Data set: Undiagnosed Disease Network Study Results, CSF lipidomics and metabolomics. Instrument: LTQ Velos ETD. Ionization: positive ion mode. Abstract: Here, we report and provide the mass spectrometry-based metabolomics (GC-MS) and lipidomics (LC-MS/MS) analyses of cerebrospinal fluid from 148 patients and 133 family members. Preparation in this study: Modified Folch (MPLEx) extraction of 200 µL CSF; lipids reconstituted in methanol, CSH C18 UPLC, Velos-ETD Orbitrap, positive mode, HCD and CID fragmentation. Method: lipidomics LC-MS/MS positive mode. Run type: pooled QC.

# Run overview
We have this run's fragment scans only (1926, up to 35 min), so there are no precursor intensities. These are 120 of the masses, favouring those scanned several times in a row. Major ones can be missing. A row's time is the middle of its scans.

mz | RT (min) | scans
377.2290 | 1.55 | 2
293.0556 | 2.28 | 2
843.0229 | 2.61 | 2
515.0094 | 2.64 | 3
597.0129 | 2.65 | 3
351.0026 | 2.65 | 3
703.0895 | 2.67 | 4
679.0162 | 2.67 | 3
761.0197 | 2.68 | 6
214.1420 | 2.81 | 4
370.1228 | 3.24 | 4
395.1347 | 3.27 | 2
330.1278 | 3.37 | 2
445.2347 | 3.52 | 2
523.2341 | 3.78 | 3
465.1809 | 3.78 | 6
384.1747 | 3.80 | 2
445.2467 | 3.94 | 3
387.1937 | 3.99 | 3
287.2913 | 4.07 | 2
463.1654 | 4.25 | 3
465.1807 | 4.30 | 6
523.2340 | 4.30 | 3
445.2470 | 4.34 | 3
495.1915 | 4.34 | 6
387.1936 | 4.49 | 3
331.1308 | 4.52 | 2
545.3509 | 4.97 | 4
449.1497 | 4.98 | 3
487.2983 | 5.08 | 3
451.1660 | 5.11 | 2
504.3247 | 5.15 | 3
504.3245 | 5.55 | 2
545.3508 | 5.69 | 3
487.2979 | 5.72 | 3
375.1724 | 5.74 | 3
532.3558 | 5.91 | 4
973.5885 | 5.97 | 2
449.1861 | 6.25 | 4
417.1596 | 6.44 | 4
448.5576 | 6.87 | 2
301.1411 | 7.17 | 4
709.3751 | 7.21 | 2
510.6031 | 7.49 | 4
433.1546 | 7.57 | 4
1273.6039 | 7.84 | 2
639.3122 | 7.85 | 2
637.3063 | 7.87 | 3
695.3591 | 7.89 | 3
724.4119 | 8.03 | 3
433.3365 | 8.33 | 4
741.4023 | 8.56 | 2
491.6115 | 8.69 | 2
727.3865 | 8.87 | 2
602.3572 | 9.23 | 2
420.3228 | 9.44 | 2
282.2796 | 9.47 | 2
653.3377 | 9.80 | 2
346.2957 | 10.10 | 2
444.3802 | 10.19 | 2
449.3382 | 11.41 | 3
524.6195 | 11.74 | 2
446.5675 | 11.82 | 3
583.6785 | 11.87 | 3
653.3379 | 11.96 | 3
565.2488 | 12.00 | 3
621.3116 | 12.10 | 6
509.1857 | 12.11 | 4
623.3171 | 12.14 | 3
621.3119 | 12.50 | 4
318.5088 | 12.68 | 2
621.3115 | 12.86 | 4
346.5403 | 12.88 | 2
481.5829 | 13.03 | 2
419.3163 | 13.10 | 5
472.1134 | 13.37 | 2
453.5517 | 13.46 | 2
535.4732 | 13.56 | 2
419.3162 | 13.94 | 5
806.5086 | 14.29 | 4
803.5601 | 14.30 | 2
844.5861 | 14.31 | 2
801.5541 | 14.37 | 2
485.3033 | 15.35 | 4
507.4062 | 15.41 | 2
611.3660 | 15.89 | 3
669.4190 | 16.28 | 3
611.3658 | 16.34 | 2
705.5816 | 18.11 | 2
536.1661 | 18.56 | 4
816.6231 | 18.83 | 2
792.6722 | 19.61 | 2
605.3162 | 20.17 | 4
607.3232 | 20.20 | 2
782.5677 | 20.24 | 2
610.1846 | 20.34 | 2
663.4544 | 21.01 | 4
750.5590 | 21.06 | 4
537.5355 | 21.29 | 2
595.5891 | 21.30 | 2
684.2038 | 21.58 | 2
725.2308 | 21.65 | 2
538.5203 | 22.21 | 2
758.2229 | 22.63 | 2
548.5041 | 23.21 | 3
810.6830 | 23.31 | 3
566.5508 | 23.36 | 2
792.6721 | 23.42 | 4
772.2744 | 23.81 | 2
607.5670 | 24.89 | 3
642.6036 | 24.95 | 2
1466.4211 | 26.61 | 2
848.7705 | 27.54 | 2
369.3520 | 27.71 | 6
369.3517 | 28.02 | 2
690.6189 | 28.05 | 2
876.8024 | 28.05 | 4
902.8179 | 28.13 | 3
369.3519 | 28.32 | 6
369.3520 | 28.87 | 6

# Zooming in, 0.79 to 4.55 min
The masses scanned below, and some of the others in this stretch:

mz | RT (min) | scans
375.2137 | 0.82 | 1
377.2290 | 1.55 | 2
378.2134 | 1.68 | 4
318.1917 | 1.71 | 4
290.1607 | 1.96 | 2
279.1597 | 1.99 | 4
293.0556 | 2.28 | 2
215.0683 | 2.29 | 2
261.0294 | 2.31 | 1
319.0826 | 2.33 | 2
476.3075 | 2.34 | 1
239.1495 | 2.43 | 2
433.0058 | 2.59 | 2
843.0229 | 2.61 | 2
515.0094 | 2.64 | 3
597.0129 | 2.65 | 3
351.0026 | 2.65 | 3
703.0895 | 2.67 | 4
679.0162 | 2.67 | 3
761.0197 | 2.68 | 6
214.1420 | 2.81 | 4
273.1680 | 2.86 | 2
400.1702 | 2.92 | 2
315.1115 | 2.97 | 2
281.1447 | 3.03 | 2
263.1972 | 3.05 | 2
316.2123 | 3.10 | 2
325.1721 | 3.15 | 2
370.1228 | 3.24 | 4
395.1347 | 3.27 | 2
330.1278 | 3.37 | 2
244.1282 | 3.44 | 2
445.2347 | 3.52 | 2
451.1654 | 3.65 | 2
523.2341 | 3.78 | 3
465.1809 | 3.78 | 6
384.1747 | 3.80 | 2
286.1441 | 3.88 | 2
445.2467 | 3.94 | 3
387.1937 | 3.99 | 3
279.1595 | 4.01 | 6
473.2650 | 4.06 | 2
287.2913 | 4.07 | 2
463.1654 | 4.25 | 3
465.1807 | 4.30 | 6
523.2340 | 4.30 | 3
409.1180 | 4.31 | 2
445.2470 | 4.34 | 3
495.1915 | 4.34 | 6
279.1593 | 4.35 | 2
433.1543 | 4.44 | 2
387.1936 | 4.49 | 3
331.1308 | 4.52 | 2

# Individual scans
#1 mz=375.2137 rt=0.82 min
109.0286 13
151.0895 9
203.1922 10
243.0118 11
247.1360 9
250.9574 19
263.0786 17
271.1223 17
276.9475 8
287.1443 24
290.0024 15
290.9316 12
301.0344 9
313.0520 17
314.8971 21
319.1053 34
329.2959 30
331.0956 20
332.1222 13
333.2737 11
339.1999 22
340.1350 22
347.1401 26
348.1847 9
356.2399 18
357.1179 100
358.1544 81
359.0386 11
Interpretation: Small ions: 109.0286 C6H5O2+. No formula scored well. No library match.

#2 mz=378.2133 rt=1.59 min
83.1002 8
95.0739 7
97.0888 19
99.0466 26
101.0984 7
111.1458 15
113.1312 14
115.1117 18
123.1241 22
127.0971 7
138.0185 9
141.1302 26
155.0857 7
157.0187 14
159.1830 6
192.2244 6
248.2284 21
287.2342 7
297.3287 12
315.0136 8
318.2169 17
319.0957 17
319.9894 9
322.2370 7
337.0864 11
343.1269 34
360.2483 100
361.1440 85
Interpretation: Tentative composition C17H32NO8+. This scan alone may not settle the call. Some main peaks are unassigned, so the spectrum may be mixed.

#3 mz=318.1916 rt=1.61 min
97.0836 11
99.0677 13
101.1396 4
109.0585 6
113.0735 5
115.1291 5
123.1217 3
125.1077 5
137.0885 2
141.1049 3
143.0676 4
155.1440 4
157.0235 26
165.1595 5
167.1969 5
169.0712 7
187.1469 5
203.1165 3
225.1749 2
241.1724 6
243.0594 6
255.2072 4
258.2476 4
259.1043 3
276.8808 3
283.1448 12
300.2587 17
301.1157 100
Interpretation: Ion formula C15H28NO6+; adduct and structure open. This scan alone may not settle the call. Some main peaks are unassigned, so the spectrum may be mixed.

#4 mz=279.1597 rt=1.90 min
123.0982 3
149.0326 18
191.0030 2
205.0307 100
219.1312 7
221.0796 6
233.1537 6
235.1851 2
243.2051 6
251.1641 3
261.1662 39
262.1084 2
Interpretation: Ion formula C16H23O4+; adduct and structure open. This scan alone may not settle the call. Some main peaks are unassigned, so the spectrum may be mixed.

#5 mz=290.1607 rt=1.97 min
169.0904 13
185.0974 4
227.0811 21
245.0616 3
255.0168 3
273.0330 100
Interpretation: Ion formula C13H24NO6+; adduct and structure open. This scan alone may not settle the call. Some main peaks are unassigned, so the spectrum may be mixed.

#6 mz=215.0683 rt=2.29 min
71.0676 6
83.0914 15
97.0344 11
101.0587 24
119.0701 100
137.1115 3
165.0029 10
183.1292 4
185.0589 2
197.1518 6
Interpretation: Small ions: 119.0701 C5H11O3+. Candidate ion formulas, none certain: C6H16O6P+, score 0.23. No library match.

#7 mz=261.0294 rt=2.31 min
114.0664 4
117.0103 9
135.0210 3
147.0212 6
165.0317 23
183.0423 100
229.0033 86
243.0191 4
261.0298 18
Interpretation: Reads as metal adduct ion.

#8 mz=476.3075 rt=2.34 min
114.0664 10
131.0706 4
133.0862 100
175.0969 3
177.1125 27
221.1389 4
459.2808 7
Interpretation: Likely decaethylene glycol, OCCOCCOCCOCCOCCOCCOCCOCCOCCOCCO (C20H42O11, [M+NH4]+). Likely class: Organooxygen compounds.
Peak formulas, by exact mass:
- m/z 133.0862 C6H13O3+
- m/z 177.1125 C8H17O4+
- m/z 459.2808 C20H43O11+ (loss of NH3)
Candidates for C20H42O11 [M+NH4]+, with the chance of each:
- 0.86 decaethylene glycol, OCCOCCOCCOCCOCCOCCOCCOCCOCCOCCO
- 0.14 other

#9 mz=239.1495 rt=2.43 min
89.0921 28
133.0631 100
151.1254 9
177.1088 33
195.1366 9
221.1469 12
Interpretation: Ion formula C10H23O6+; adduct and structure open. This scan alone may not settle the call. Some main peaks are unassigned, so the spectrum may be mixed.

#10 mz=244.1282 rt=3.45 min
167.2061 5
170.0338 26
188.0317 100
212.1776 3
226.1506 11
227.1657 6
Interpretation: Tentative composition C13H21ClNO+. What was isolated is the M+2 isotope of that ion.

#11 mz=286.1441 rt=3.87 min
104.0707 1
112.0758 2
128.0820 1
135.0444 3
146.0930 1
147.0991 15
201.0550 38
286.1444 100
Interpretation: Ion formula C17H20NO3+; adduct and structure open. Likely class: Benzodioxoles.
Peak formulas, by exact mass:
- m/z 112.0758 C6H10NO+
- m/z 135.0444 C8H7O2+
- m/z 201.0550 C12H9O3+ (loss of C5H11N)
- m/z 286.1444 C17H20NO3+ (precursor)

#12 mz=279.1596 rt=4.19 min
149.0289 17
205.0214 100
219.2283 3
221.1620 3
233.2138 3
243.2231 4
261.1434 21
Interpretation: Ion formula C16H23O4+; adduct and structure open. This scan alone may not settle the call. Some main peaks are unassigned, so the spectrum may be mixed.

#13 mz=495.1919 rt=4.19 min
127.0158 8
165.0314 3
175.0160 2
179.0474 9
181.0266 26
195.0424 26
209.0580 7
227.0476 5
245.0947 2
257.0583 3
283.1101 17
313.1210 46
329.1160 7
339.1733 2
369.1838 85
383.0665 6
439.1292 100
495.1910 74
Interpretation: Mass differences fit C4H8 to 439.1292. Candidate ion formulas, none certain: C21H37O9P2+, score 0.80. The first would be C21H36O9P2 as [M+H]+. Assuming C21H37O9P2+: peaks explained: 439.1292 C17H29O9P2+, 383.0665 C13H21O9P2+, 369.1838 C19H30O5P+, 329.1160 C15H22O6P+, 313.1210 C15H22O5P+, 283.1101 C14H20O4P+, 227.0476 C10H12O4P+, 209.0580 C7H14O5P+, 195.0424 C6H12O5P+, 181.0266 C5H10O5P+, 179.0474 C6H12O4P+, 127.0158 C2H8O4P+. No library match.

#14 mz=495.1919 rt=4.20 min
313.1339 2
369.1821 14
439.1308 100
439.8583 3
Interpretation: Mass differences fit C4H8 to 439.1308. Candidate ion formulas, none certain: C30H27N2O5+, score 0.47. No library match.

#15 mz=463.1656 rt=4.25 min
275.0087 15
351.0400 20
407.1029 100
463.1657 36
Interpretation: Mass differences fit C4H8 to 407.1029. Candidate ion formulas, none certain: C29H23N2O4+, score 0.38; C21H27N4O6S+, score 0.22. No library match.

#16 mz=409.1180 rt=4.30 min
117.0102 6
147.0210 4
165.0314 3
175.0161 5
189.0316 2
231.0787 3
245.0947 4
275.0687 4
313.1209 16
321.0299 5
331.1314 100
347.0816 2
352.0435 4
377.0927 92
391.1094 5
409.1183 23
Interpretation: Reads as metal adduct ion.

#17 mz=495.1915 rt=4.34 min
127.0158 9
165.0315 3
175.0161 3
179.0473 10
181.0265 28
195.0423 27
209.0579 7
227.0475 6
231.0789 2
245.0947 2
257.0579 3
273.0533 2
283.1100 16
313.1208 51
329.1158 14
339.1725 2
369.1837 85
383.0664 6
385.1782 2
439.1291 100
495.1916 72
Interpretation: Mass differences fit C4H8 to 439.1291. Candidate ion formulas, none certain: C21H37O9P2+, score 0.82. The first would be C21H36O9P2 as [M+H]+. Assuming C21H37O9P2+: peaks explained: 439.1291 C17H29O9P2+, 383.0664 C13H21O9P2+, 369.1837 C19H30O5P+, 329.1158 C15H22O6P+, 313.1208 C15H22O5P+, 283.1100 C14H20O4P+, 227.0475 C10H12O4P+, 209.0579 C7H14O5P+, 195.0423 C6H12O5P+, 181.0265 C5H10O5P+, 179.0473 C6H12O4P+, 127.0158 C2H8O4P+. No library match.

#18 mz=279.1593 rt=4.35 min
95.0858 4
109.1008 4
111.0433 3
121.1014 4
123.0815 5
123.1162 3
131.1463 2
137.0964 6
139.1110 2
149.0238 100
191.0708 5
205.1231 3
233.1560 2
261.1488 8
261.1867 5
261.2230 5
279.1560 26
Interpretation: Likely formula C16H22O4 ([M+H]+, ion C16H23O4+). Likely class: Benzene and substituted derivatives.
Peak formulas, by exact mass:
- m/z 95.0858 C7H11+
- m/z 123.0815 C8H11O+
- m/z 137.0964 C9H13O+
- m/z 149.0238 C8H5O3+
- m/z 191.0708 C11H11O3+ (loss of C5H12O)
- m/z 261.1488 C16H21O3+ (loss of H2O)

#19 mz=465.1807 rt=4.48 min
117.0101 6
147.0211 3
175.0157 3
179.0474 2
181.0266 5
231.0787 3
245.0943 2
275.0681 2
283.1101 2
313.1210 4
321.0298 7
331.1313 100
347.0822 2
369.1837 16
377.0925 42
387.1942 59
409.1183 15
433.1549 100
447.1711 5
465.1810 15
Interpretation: Mass differences fit CH4O to 433.1549, C4H8 to 409.1183. Candidate ion formulas, none certain: C20H35O8P2+, score 0.66. The first would be C20H34O8P2 as [M+H]+. Assuming C20H35O8P2+: fragments: 447.1711 C20H33O7P2+, 433.1549 C19H31O7P2+, 409.1183 C16H27O8P2+, 377.0925 C15H23O7P2+, 369.1837 C19H30O5P+, 321.0298 C11H15O7P2+, 313.1210 C15H22O5P+, 181.0266 C5H10O5P+. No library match.

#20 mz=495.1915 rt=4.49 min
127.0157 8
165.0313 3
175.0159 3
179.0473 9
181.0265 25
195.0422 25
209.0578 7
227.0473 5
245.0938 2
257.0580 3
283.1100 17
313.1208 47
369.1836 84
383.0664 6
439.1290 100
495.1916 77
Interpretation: Mass differences fit C4H8 to 439.1290. Candidate ion formulas, none certain: C21H37O9P2+, score 0.82. The first would be C21H36O9P2 as [M+H]+. Assuming C21H37O9P2+: assigned ions: 439.1290 C17H29O9P2+, 383.0664 C13H21O9P2+, 369.1836 C19H30O5P+, 313.1208 C15H22O5P+, 283.1100 C14H20O4P+, 227.0473 C10H12O4P+, 209.0578 C7H14O5P+, 195.0422 C6H12O5P+, 181.0265 C5H10O5P+, 179.0473 C6H12O4P+, 127.0157 C2H8O4P+. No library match.

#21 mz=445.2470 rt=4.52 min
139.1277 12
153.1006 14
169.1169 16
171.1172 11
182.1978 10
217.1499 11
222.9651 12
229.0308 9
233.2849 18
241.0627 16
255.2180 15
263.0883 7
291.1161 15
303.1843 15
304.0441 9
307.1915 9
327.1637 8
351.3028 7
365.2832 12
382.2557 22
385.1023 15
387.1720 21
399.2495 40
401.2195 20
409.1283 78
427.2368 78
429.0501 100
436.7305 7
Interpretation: Mass differences fit H2O to 427.2368. Small ions: 171.1172 C13H15+. No formula scored well. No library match.

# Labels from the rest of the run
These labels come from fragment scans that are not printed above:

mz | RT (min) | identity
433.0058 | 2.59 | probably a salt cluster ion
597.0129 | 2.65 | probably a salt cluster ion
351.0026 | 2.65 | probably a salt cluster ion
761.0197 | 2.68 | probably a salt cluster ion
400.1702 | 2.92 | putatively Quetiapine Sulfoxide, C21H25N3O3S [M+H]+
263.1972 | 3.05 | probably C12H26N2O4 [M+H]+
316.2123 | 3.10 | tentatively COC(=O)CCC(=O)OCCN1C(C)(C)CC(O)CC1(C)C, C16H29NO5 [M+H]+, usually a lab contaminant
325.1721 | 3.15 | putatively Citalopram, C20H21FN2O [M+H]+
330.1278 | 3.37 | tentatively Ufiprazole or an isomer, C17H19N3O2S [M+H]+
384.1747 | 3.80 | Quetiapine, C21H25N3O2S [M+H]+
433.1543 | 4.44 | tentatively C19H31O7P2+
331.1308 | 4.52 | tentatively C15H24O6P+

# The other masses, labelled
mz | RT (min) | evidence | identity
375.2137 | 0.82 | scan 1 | unlabelled
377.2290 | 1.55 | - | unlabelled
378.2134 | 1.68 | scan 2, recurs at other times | tentatively C17H32NO8+ (the spectrum may be mixed) (perhaps background, or a peak's tail)
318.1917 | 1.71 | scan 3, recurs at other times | probably C15H28NO6+ (the spectrum may be mixed) (perhaps background, or a peak's tail)
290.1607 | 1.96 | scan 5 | probably C13H24NO6+ (the spectrum may be mixed)
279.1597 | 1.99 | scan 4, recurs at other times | probably C16H23O4+ (the spectrum may be mixed) (perhaps background, or a peak's tail)
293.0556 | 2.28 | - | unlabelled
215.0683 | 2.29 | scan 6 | unlabelled
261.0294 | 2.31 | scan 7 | probably a metal adduct ion
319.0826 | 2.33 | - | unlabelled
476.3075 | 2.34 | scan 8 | likely decaethylene glycol, C20H42O11 [M+NH4]+, usually a lab contaminant
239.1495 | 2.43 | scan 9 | probably C10H23O6+ (the spectrum may be mixed)
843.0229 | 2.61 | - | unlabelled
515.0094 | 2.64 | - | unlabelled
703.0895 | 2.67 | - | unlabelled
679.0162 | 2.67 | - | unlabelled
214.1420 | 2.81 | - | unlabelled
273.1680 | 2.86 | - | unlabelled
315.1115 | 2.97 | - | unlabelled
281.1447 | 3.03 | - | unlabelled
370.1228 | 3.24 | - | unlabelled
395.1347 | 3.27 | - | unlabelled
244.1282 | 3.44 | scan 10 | perhaps an isotope peak of C13H21ClNO+
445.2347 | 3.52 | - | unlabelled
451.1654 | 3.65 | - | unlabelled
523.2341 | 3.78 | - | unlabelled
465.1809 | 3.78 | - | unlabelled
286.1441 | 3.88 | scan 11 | C17H20NO3+
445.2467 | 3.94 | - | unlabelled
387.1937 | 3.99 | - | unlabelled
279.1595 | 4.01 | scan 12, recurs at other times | probably C16H23O4+ (the spectrum may be mixed) (perhaps background, or a peak's tail)
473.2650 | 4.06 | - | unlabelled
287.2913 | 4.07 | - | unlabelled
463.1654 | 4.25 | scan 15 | unlabelled
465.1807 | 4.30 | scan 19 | unlabelled
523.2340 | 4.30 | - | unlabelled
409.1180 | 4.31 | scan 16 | probably a metal adduct ion
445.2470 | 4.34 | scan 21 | unlabelled
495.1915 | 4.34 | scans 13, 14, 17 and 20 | unlabelled
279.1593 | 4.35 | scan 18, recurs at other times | probably C16H22O4 [M+H]+ (perhaps background, or a peak's tail)
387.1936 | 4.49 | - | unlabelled